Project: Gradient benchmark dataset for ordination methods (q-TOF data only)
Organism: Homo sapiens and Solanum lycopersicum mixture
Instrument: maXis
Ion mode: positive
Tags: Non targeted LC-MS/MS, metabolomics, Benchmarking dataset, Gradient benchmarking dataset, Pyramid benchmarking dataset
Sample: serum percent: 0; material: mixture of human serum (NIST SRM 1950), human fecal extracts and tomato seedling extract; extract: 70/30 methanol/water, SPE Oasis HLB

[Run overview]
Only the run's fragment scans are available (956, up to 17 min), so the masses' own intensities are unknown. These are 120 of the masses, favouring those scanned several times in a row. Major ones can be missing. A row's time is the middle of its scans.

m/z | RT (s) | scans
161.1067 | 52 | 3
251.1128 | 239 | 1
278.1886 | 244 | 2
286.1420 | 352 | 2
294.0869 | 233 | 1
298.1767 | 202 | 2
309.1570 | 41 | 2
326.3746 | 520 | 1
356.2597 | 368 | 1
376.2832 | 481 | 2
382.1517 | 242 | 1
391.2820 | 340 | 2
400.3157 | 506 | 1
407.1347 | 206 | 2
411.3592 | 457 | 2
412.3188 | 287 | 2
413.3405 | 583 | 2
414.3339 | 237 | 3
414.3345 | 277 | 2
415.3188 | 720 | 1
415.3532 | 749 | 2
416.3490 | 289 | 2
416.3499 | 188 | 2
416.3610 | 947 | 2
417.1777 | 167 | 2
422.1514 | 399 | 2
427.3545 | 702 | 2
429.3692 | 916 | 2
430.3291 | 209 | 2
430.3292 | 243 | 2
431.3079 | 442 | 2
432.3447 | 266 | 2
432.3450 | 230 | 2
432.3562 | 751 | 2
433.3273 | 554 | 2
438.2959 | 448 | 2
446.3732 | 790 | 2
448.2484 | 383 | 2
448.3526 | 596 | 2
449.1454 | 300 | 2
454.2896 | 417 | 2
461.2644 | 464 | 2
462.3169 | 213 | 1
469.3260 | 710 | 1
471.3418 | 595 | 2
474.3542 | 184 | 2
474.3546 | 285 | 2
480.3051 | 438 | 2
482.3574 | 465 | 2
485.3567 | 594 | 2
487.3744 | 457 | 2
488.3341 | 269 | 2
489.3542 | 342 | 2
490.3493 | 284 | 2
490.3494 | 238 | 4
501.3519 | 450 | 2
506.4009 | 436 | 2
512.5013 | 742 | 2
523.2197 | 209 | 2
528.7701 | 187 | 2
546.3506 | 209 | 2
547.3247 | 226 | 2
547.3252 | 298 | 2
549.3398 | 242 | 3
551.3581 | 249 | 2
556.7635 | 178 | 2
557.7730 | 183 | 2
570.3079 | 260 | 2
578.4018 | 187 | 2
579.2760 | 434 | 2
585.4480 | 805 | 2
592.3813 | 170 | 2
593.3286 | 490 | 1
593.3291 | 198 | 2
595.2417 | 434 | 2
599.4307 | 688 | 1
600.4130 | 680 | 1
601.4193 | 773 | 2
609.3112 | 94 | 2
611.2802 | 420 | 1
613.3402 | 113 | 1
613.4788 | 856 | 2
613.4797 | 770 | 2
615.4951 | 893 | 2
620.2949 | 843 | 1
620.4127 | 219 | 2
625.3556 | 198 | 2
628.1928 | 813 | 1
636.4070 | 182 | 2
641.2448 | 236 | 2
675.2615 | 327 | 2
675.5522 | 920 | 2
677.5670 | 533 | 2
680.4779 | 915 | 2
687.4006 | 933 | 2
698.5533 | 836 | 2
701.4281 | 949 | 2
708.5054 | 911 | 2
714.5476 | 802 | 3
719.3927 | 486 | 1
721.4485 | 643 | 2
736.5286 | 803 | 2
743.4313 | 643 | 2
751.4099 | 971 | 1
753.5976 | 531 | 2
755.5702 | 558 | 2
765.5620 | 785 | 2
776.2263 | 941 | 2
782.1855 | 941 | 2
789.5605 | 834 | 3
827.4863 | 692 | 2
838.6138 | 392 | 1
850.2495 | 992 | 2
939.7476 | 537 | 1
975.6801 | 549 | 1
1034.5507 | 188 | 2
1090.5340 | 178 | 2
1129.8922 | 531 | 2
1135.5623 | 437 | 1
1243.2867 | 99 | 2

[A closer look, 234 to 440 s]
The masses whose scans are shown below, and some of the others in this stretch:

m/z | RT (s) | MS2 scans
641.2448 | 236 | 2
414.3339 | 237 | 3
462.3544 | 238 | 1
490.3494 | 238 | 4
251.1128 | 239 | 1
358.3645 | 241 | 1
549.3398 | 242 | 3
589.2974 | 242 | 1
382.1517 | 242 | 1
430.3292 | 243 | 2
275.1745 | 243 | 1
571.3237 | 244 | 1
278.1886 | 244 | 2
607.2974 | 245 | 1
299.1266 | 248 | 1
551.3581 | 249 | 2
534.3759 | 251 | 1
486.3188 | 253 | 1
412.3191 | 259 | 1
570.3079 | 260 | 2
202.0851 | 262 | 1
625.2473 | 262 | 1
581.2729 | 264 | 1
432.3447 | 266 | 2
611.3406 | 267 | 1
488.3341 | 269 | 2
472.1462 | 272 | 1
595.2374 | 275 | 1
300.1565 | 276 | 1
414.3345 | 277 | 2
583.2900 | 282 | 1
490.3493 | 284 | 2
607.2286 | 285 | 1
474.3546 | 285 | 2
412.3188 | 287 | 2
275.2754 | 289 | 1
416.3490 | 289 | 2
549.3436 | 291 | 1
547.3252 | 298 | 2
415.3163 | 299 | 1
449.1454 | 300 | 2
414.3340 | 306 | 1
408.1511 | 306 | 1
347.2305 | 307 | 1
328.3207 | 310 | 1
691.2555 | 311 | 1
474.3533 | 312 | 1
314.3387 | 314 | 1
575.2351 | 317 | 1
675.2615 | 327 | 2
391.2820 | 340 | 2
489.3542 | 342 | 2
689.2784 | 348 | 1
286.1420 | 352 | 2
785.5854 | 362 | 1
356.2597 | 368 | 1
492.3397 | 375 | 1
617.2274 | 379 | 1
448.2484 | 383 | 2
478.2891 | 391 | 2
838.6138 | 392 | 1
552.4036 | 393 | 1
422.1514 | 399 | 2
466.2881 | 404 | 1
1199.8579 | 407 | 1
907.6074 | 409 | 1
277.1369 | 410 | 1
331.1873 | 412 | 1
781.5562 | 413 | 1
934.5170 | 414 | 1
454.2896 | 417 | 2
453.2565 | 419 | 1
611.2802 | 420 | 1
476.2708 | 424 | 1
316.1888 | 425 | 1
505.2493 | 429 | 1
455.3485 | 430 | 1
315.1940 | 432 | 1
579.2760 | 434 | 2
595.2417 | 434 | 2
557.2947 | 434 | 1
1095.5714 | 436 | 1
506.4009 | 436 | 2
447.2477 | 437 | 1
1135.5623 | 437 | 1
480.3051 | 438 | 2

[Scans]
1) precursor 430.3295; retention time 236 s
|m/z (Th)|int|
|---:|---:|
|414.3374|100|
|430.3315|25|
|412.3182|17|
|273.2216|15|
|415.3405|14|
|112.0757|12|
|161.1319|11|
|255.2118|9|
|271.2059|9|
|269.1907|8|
Likely formula C27H43NO3 ([M+H]+, ion C27H44NO3+).

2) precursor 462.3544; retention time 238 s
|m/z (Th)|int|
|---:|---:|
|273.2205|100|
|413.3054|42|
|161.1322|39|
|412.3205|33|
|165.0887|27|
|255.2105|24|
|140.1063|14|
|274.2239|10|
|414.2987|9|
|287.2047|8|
Likely formula C28H47NO4 ([M+H]+, ion C28H48NO4+). Confidence 0.79.
Fragment ions: 414.2987: C26H40NO3+ | 413.3054: C27H41O3+ | 412.3205: C27H42NO2+ | 273.2205: C19H29O+ | 255.2105: C19H27+ | 161.1322: C12H17+ | 140.1063: C8H14NO+

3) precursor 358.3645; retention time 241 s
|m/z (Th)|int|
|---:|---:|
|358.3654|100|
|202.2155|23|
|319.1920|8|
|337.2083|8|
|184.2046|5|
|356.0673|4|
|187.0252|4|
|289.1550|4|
Ion formula probably C22H48NO2+.

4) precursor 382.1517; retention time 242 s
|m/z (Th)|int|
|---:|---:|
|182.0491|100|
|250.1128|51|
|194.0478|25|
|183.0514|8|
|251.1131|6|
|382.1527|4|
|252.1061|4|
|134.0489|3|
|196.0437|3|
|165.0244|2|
Likely CSc1nc(NCC=C(C)C)c2ncn(C3OC(CO)C(O)C3O)c2n1 (C16H23N5O4S, [M+H]+). Confidence 0.74. Class: Purine nucleosides.
Candidates for C16H23N5O4S [M+H]+, with the chance of each: CSc1nc(NCC=C(C)C)c2ncn(C3OC(CO)C(O)C3O)c2n1 (74%) | something else (26%)
Fragment ions: 382.1527: C16H24N5O4S+ precursor | 251.1131: C11H15N4O3+ | 194.0478: C6H12NO4S+ | 182.0491: C6H8N5S+

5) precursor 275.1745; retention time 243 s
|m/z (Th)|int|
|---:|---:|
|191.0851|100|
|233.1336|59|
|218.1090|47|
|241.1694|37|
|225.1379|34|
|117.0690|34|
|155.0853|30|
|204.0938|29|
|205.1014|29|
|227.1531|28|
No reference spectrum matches. No formula scored well. Fragments with one fitting formula: 155.0853 C12H11+, 117.0690 C9H9+.

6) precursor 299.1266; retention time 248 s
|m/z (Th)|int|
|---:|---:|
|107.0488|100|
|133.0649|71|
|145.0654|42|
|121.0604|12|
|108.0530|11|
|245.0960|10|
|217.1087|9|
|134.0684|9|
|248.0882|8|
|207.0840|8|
Likely Enterolactone, O=C1OCC(Cc2cccc(O)c2)C1Cc1cccc(O)c1 (C18H18O4, [M+H]+). This scan alone may not settle the call. Confidence 0.73.
Candidates for C18H18O4 [M+H]+, with the chance of each: Enterolactone, O=C1OCC(Cc2cccc(O)c2)C1Cc1cccc(O)c1 (73%) | something else (27%)
Fragment ions: 245.0960: C18H13O+ (loss of 3 H2O) | 145.0654: C10H9O+ | 133.0649: C9H9O+ | 107.0488: C7H7O+ (*Cc1cccc(O)c1)

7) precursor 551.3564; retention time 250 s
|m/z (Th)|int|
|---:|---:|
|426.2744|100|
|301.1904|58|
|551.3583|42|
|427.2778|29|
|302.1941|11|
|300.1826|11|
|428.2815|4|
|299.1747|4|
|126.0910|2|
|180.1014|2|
Ion formula probably C32H47N4O4+. Confidence 0.50.
Fragment ions: 551.3583: C32H47N4O4+ precursor | 426.2744: C25H36N3O3+ | 301.1904: C18H25N2O2+ | 300.1826: C18H24N2O2+•

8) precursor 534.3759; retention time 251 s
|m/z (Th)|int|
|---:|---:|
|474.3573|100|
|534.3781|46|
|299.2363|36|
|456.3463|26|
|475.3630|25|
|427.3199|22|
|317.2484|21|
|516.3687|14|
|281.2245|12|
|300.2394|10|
Ion formula probably C31H52NO6+. Confidence 0.73.
Fragment ions: 534.3781: C31H52NO6+ precursor | 516.3687: C31H50NO5+ (loss of H2O) | 474.3573: C29H48NO4+ (loss of C2H4O2) | 456.3463: C29H46NO3+ (loss of C2H6O3) | 427.3199: C28H43O3+ | 317.2484: C21H33O2+ | 299.2363: C21H31O+ | 281.2245: C21H29+

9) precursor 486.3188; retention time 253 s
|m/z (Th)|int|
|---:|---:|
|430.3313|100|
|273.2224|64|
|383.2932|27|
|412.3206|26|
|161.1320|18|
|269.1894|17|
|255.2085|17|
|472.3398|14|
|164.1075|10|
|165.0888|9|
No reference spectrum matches. No formula scored well. Precursor loses C2H2O3 to 412.3206. Fragments with one fitting formula: 161.1320 C12H17+.

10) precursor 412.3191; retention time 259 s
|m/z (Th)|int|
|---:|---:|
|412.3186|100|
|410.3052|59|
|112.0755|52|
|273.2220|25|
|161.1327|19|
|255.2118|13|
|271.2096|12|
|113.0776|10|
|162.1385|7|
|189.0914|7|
Composition C27H42NO2+; not identified further. This scan alone may not settle the call.

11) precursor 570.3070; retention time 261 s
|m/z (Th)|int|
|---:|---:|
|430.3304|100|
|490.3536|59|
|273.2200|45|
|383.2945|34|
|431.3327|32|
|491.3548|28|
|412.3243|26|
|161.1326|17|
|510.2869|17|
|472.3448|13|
Likely formula C29H47NO8S ([M+H]+, ion C29H48NO8S+). Confidence 0.81.
Fragment ions: 510.2869: C27H44NO6S+ (loss of C2H4O2) | 490.3536: C29H48NO5+ (loss of SO3) | 430.3304: C27H44NO3+ | 383.2945: C26H39O2+ | 273.2200: C19H29O+ | 161.1326: C12H17+

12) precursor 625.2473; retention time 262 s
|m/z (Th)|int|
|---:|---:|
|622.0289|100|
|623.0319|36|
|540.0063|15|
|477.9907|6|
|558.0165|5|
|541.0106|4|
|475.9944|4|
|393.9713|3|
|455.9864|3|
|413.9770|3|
Ion formula probably C36H37N2O8+. Much of the strong signal is not assigned to this ion.

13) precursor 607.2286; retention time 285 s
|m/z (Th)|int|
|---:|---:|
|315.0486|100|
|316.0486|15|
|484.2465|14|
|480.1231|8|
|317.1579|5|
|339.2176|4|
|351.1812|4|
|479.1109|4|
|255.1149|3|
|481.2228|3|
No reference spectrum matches. Ranked ion formulas (unconfirmed): C29H39N2O10S+ 0.08.

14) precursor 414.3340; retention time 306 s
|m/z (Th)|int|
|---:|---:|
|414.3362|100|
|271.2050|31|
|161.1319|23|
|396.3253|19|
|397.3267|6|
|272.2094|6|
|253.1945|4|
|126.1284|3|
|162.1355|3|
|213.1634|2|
[M+H]+ of C27H43NO2; probably Solasodine, CC1CCC2(NC1)OC1CC3C4CC=C5CC(O)CCC5(C)C4CCC3(C)C1C2C or a near isomer. Confidence 0.72.
Candidates for C27H43NO2 [M+H]+, with the chance of each: Solasodine, CC1CCC2(NC1)OC1CC3C4CC=C5CC(O)CCC5(C)C4CCC3(C)C1C2C (40%) | CC1CCC2(NC1)OC1CC3C4CCC5CCC=C(O)C5(C)C4CCC3(C)C1C2C (6%) | something else (54%)
Fragment ions: 414.3362: C27H44NO2+ precursor | 396.3253: C27H42NO+ (loss of H2O) | 271.2050: C19H27O+ | 253.1945: C19H25+ | 213.1634: C16H21+ | 161.1319: C12H17+ | 126.1284: C8H16N+

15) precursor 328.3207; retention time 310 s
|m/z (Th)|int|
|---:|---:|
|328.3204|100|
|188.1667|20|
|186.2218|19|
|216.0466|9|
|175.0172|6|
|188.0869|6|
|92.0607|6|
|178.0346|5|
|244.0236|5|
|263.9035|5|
Ion formula probably C20H42NO2+. This scan alone may not settle the call.

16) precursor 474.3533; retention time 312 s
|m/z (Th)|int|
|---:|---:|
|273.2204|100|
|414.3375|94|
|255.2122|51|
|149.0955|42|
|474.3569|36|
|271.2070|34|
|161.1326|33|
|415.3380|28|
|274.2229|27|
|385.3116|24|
Composition C29H48NO4+; not identified further. This scan alone may not settle the call. Confidence 0.97.
Fragment ions: 474.3569: C29H48NO4+ precursor | 414.3375: C27H44NO2+ (loss of C2H4O2) | 273.2204: C19H29O+ | 161.1326: C12H17+ | 149.0955: C10H13O+

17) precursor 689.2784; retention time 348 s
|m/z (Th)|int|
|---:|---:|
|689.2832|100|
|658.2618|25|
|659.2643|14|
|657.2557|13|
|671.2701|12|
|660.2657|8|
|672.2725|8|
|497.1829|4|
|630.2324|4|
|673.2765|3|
Ion C34H38FN8O7+; neutral C34H37FN8O7, RDBE 20; structure open.
Fragment ions: 689.2832: C34H38FN8O7+ precursor | 671.2701: C34H36FN8O6+ (loss of H2O) | 658.2618: C33H35FN8O6+• | 657.2557: C33H34FN8O6+ (loss of CH4O) | 630.2324: C33H33FN5O7+ (loss of CH5N3)

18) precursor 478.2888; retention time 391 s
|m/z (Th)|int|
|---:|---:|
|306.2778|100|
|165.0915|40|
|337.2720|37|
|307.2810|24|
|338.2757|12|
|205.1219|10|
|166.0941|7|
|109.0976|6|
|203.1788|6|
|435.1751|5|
Lipid: LPE 18:2 (C23H44NO7P, [M+H]+). The chain is known only by its carbons and double bonds.
Fragment ions: 337.2720: C21H37O3+ | 306.2778: C20H36NO+ | 205.1219: C13H17O2+ | 203.1788: C15H23+ | 165.0915: C10H13O2+

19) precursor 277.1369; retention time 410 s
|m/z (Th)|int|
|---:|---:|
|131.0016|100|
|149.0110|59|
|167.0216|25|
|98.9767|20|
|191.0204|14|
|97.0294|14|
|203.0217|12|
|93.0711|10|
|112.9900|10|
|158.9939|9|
Reads as calcium adduct ion (CaC11H27NO2S+). Confidence 0.58.

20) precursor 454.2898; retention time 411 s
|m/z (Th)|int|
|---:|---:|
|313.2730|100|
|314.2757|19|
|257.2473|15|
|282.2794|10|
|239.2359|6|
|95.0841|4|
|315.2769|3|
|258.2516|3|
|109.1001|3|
Lipid: LPE 16:0 (C21H44NO7P, [M+H]+).
Fragment ions: 313.2730: C19H37O3+ | 282.2794: C18H36NO+ | 257.2473: C16H33O2+ | 239.2359: C16H31O+

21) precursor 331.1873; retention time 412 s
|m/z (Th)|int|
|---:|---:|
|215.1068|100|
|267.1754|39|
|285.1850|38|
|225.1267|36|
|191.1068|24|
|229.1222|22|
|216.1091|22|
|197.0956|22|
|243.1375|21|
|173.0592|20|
[M+H]+ of C20H26O4; a weak lead is CC(C)c1cc(O)c2c(c1O)C1CC3C(C)(C)CCCC23C(=O)O1 or something close to it. Confidence 0.51.
Fragment ions: 285.1850: C19H25O2+ (loss of CH2O2) | 243.1375: C16H19O2+ (loss of C4H8O2) | 229.1222: C15H17O2+ | 225.1267: C16H17O+ | 215.1068: C14H15O2+ | 197.0956: C14H13O+ | 191.1068: C12H15O2+ | 173.0592: C11H9O2+

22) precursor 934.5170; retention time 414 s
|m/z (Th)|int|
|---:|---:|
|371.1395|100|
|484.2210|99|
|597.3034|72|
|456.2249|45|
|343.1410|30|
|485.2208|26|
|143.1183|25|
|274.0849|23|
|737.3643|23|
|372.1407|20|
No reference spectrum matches. No formula scored well. Fragments with one fitting formula: 143.1183 C7H15N2O+.

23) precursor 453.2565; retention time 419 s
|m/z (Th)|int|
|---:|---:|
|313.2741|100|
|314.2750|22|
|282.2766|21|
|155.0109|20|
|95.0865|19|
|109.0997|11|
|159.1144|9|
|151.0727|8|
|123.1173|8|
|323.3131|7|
Likely formula C21H41O8P ([M+H]+, ion C21H42O8P+). This scan alone may not settle the call. Confidence 0.74.
Fragment ions: 313.2741: C19H37O3+ | 155.0109: C3H8O5P+ | 123.1173: C9H15+

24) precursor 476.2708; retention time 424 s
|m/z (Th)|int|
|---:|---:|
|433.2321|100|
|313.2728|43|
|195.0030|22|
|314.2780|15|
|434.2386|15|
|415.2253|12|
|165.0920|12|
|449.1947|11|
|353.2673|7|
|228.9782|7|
A weak lead: LPE 16:0, C21H44NO7P, [M+Na]+. This scan alone may not settle the call. Confidence 0.54.
Fragment ions: 433.2321: C19H39NaO7P+ (loss of C2H5N) | 313.2728: C19H37O3+ | 195.0030: C3H9NaO6P+

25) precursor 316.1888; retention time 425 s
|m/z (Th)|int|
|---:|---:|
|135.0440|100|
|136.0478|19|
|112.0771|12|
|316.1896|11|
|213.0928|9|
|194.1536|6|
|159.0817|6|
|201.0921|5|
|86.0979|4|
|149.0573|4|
Ion formula probably C19H26NO3+. This scan alone may not settle the call. Confidence 0.81.
Fragment ions: 316.1896: C19H26NO3+ precursor | 194.1536: C12H20NO+ | 135.0440: C8H7O2+

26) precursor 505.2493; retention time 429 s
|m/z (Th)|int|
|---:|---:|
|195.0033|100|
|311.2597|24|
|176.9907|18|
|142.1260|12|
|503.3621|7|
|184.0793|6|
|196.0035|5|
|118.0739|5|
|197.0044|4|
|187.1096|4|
A weak lead: LPG 16:1, C22H43O9P, [M+Na]+. This scan alone may not settle the call. Confidence 0.54.
Fragment ions: 195.0033: C3H9NaO6P+

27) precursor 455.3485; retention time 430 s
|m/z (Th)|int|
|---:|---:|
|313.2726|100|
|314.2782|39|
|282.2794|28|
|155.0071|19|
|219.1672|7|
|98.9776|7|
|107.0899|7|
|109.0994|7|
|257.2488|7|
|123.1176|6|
Ion formula probably C30H47O3+. This scan alone may not settle the call. Confidence 0.83.
Candidates for C30H46O3 [M+H]+, with the chance of each: Seocalcitol, C=C1C(=CC=C2CCCC3(C)C2CCC3C(C)C=CC=CC(O)(CC)CC)CC(O)CC1O (17%) | C=CCCCCCCCCC(=O)OC1CCC2(C)C(=CCC3C4CCC(=O)C4(C)CCC32)C1 (5%) | something else (78%)
Fragment ions: 313.2726: C19H37O3+ | 123.1176: C9H15+

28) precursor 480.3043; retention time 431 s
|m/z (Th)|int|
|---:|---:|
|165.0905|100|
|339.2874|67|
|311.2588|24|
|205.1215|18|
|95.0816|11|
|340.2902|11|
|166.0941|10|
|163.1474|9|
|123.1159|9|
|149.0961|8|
Level 3: LPE 18:1 | C23H46NO7P | [M+H]+. Double-bond position and branching are not determined.
Fragment ions: 339.2874: C21H39O3+ | 311.2588: C19H35O3+ | 205.1215: C13H17O2+ | 165.0905: C10H13O2+ | 163.1474: C12H19+ | 149.0961: C10H13O+ | 123.1159: C9H15+

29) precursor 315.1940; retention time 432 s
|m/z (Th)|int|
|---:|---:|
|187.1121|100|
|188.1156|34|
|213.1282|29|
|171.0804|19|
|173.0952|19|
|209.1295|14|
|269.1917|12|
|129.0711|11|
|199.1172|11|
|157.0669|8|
Ion formula probably C20H27O3+. This spectrum alone may not be enough to confirm it. Confidence 0.60.
Candidates for C20H28O4 [M+H-H2O]+, with the chance of each: CC(C)(O)c1ccc2c(c1)C(O)CC1C(C)(C(=O)O)CCCC21C (31%) | CC(C)(O)c1ccc2c(c1)CCC1C(C)(C(=O)O)CCC(O)C21C (5%) | something else (64%)
Fragment ions: 187.1121: C13H15O+ | 173.0952: C12H13O+ | 171.0804: C12H11O+

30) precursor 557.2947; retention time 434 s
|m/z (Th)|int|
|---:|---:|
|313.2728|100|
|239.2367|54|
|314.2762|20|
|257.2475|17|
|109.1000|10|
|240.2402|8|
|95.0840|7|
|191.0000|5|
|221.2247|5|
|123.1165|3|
A weak lead: SQMG 16:0, C25H48O11S, [M+H]+. Confidence 0.66.
Fragment ions: 313.2728: C19H37O3+ | 257.2475: C16H33O2+ | 239.2367: C16H31O+ | 191.0000: C6H7O5S+ | 109.1000: C8H13+

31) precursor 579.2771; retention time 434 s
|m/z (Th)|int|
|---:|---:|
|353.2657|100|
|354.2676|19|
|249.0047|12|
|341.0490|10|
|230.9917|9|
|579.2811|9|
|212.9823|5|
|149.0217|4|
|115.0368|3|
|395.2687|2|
Appears at about the same time as scan 30, and together they fit one molecule, C25H48O11S, as [M+H]+ there and [M+Na]+ here. Likely the lipid SQMG 16:0 (C25H48O11S, [M+Na]+). Confidence 0.89.
Fragment ions: 579.2811: C25H48NaO11S+ precursor | 353.2657: C19H38NaO4+ | 341.0490: C9H18NaO10S+

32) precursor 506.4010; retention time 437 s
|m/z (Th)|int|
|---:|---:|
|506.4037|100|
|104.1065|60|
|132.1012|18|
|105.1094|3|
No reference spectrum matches. Ranked ion formulas (unconfirmed): C27H56NO7+ 0.76. Fragments with one fitting formula: 104.1065 C5H14NO+. Possible markers: 104.1065 (choline).

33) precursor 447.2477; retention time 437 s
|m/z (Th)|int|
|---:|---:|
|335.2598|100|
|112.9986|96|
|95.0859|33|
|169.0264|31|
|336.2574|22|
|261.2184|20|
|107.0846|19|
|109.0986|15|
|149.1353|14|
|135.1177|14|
Ion formula probably C22H40O7P+. This ion alone may not settle the call.

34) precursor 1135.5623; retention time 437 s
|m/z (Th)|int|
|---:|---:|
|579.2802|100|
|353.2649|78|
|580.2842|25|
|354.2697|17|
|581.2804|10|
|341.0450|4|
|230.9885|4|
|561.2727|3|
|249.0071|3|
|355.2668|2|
Comes out with scan 31, and together they fit one molecule, C25H48O11S, as [M+Na]+ there and [2M+Na]+ here. The ion is then C50H96NaO22S2+.

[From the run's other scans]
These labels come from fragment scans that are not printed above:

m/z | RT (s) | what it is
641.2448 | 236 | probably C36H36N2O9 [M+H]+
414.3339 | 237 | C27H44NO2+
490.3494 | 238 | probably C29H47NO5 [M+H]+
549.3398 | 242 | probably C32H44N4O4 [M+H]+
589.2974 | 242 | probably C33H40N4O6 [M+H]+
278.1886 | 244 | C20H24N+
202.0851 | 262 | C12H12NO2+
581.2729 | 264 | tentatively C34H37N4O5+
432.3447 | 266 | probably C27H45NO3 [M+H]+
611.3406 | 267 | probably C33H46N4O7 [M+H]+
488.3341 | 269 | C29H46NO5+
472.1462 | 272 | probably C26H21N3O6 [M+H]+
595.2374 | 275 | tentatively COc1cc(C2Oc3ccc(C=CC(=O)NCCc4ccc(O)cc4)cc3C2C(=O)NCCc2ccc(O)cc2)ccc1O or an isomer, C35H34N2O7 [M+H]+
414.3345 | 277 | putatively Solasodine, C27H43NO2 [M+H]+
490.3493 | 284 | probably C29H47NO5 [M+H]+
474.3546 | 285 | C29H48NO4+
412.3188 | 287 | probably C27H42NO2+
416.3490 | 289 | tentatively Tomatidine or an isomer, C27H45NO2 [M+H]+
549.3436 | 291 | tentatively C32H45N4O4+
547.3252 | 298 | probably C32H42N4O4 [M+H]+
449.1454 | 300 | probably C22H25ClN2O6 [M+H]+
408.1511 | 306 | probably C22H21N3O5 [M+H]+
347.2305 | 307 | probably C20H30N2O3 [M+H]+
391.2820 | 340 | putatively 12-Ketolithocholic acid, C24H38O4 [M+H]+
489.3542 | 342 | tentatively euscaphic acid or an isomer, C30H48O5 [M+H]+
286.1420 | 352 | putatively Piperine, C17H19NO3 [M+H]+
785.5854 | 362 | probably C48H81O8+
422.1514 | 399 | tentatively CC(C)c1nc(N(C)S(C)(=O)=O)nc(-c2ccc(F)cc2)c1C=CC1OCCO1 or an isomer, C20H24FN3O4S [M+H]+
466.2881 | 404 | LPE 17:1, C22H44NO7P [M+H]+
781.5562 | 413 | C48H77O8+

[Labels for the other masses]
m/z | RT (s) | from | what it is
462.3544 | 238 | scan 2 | probably C28H47NO4 [M+H]+
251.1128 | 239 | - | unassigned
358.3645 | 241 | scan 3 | tentatively C22H48NO2+
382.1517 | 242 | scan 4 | likely CSc1nc(NCC=C(C)C)c2ncn(C3OC(CO)C(O)C3O)c2n1, C16H23N5O4S [M+H]+
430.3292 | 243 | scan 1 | probably C27H43NO3 [M+H]+
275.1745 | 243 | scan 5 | unassigned
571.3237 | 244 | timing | probably [M+Na]+ of the molecule that gives 549.3398 (C32H44N4O4)
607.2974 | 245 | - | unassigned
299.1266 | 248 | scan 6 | likely Enterolactone, C18H18O4 [M+H]+
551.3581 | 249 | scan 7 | tentatively C32H47N4O4+
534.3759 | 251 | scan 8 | tentatively C31H52NO6+
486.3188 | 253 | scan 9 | unassigned
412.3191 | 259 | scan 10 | probably C27H42NO2+
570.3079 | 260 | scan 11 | probably C29H47NO8S [M+H]+
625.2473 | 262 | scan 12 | tentatively C36H37N2O8+ (the spectrum may be mixed)
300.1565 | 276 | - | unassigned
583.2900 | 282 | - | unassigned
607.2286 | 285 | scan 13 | unassigned
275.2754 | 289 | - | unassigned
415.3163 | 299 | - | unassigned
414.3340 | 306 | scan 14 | likely Solasodine or an isomer, C27H43NO2 [M+H]+
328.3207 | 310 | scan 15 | tentatively C20H42NO2+
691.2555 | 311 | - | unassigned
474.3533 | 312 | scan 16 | probably C29H48NO4+
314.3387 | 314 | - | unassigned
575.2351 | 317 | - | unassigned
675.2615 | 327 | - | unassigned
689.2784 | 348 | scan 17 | C34H38FN8O7+
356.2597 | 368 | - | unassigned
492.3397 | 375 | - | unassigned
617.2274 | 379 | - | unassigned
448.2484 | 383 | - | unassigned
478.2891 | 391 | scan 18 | LPE 18:2, C23H44NO7P [M+H]+
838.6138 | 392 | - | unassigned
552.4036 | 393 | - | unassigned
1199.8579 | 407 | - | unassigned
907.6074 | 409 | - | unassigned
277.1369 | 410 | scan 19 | probably a calcium adduct ion
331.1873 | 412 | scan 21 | tentatively CC(C)c1cc(O)c2c(c1O)C1CC3C(C)(C)CCCC23C(=O)O1 or an isomer, C20H26O4 [M+H]+
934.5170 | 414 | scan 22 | unassigned
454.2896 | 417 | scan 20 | LPE 16:0, C21H44NO7P [M+H]+
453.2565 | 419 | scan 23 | probably C21H41O8P [M+H]+
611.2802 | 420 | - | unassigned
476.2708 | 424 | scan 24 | tentatively LPE 16:0, C21H44NO7P [M+Na]+
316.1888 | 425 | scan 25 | tentatively C19H26NO3+
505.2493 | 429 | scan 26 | tentatively LPG 16:1, C22H43O9P [M+Na]+
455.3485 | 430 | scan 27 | tentatively C30H47O3+
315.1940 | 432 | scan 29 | tentatively C20H27O3+
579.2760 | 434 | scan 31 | likely SQMG 16:0, C25H48O11S [M+Na]+
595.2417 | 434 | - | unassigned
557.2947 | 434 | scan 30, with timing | probably [M+H]+ of the molecule that gives 579.2760 (likely SQMG 16:0)
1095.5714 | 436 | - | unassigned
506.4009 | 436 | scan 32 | unassigned
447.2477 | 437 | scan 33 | tentatively C22H40O7P+
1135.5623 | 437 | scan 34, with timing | probably [2M+Na]+ of the molecule that gives 579.2760 (likely SQMG 16:0)
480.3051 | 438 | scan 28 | LPE 18:1, C23H46NO7P [M+H]+

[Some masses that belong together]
- At 242 s, 2 masses probably come from one molecule, C32H44N4O4: 549.3398 [M+H]+ and 571.3237 [M+Na]+.
- At 434 s, 3 masses probably come from one molecule, likely SQMG 16:0 (C25H48O11S): 579.2760 [M+Na]+, 557.2947 [M+H]+ and 1135.5623 [2M+Na]+.